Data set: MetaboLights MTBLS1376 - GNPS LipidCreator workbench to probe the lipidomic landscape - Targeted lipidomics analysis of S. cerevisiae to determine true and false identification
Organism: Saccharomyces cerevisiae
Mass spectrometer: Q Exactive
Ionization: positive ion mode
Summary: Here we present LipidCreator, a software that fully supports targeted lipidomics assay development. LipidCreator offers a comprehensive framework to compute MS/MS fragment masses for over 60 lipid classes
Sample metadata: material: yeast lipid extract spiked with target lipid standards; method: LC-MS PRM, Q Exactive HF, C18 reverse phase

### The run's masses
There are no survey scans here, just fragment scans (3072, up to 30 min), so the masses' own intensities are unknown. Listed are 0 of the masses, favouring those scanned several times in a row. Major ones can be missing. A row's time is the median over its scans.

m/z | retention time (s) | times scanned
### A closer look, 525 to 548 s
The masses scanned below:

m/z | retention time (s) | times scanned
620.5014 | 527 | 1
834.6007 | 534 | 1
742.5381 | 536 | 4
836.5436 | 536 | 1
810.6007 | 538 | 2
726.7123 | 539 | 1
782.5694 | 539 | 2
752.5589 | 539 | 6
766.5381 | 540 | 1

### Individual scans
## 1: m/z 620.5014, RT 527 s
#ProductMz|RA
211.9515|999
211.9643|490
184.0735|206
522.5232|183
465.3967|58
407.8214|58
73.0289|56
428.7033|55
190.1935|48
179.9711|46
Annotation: Best ion formula, uncertain: C34H71NO6P+. Much of the strong signal is not assigned to this ion.

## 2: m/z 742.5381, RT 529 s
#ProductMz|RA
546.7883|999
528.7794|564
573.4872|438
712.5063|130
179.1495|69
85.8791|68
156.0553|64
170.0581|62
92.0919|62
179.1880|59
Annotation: Best ion formula, uncertain: C41H77NO8P+. Much of the strong signal is not assigned to this ion.

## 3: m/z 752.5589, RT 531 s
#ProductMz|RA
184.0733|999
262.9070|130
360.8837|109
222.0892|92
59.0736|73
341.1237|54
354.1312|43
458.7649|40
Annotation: Best ion formula, uncertain: C43H79NO7P+.
Peak assignments:
222.0892 C8H17NO4P+

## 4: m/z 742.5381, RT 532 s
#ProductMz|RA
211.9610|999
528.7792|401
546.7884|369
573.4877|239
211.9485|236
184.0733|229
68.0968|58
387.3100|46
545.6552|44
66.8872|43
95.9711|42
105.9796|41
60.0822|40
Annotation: Best ion formula, uncertain: C41H77NO8P+. This scan alone may not settle the call.

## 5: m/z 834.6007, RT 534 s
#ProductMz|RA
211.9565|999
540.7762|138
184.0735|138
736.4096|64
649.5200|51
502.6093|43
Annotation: Composition C48H85NO8P+; not identified further. Much of the strong signal is not assigned to this ion.

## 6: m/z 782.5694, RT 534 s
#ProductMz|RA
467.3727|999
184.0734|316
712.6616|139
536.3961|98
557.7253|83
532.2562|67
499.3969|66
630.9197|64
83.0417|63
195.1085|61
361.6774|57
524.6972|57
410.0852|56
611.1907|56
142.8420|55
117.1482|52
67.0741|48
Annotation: Ion C44H81NO8P+, likely [M+H]+ of C44H80NO8P; structure open.
Peak assignments:
467.3727 C28H51O5+

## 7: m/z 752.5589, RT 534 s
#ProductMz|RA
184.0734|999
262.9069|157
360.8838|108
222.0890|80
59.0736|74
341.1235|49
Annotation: Best ion formula, uncertain: C43H79NO7P+.
Peak assignments:
222.0890 C8H17NO4P+

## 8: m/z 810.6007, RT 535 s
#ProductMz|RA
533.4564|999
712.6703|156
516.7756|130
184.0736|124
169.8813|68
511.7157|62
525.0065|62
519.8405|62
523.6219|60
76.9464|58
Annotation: Ion C46H85NO8P+, likely [M+H]+ of C46H84NO8P; structure open.
Peak assignments:
533.4564 C34H61O4+

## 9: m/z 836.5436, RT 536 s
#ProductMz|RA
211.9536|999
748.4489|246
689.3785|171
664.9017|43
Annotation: Best ion formula, uncertain: C46H79NO10P+. Much of the strong signal is not assigned to this ion.

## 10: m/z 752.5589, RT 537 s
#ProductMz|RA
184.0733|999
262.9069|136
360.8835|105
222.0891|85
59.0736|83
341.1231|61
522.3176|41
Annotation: Best ion formula, uncertain: C43H79NO7P+.
Peak assignments:
222.0891 C8H17NO4P+

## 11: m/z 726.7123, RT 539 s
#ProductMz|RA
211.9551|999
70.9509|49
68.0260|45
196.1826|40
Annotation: Best ion formula, uncertain: C49H92NO2+. Much of the strong signal is not assigned to this ion.

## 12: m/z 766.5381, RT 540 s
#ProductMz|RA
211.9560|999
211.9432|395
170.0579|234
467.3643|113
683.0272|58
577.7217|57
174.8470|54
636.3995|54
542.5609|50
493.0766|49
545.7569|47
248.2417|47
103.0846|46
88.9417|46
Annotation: Best ion formula, uncertain: C43H77NO8P+. Much of the strong signal is not assigned to this ion.

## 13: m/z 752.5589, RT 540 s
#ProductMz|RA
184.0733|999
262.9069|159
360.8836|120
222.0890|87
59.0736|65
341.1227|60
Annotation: Best ion formula, uncertain: C43H79NO7P+.
Peak assignments:
222.0890 C8H17NO4P+

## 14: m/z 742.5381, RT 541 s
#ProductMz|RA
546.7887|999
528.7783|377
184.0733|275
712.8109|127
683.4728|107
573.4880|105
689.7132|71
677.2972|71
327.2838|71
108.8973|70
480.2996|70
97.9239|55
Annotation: Best ion formula, uncertain: C41H77NO8P+. Much of the strong signal is not assigned to this ion.

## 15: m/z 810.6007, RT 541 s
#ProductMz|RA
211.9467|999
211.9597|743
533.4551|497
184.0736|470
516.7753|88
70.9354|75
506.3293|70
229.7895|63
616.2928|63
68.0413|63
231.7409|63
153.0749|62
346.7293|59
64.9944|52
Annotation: Composition C46H85NO8P+; not identified further.

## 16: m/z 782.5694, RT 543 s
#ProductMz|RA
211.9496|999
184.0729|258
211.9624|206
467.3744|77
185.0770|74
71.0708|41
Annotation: Best ion formula, uncertain: C44H81NO8P+. Much of the strong signal is not assigned to this ion.

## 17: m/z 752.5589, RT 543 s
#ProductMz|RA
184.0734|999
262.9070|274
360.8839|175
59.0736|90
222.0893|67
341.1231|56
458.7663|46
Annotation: Best ion formula, uncertain: C43H79NO7P+.
Peak assignments:
222.0893 C8H17NO4P+

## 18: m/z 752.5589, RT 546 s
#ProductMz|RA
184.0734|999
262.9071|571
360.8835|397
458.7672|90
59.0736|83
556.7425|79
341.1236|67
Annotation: Best ion formula, uncertain: C43H79NO7P+.

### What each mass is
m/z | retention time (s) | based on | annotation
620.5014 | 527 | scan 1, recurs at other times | tentatively C34H71NO6P+ (the spectrum may be mixed) (perhaps background, or a peak's tail)
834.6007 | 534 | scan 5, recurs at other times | probably C48H85NO8P+ (the spectrum may be mixed) (perhaps background, or a peak's tail)
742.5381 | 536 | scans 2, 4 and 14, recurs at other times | tentatively C41H77NO8P+ (the spectrum may be mixed) (perhaps background, or a peak's tail)
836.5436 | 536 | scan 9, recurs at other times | tentatively C46H79NO10P+ (the spectrum may be mixed) (perhaps background, or a peak's tail)
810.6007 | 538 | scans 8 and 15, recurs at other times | probably C46H84NO8P [M+H]+ (perhaps background, or a peak's tail)
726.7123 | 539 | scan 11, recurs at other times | tentatively C49H92NO2+ (the spectrum may be mixed) (perhaps background, or a peak's tail)
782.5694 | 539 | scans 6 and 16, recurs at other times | probably C44H80NO8P [M+H]+ (perhaps background, or a peak's tail)
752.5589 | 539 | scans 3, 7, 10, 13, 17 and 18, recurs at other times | tentatively C43H79NO7P+ (perhaps background, or a peak's tail)
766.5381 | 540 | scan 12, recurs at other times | tentatively C43H77NO8P+ (the spectrum may be mixed) (perhaps background, or a peak's tail)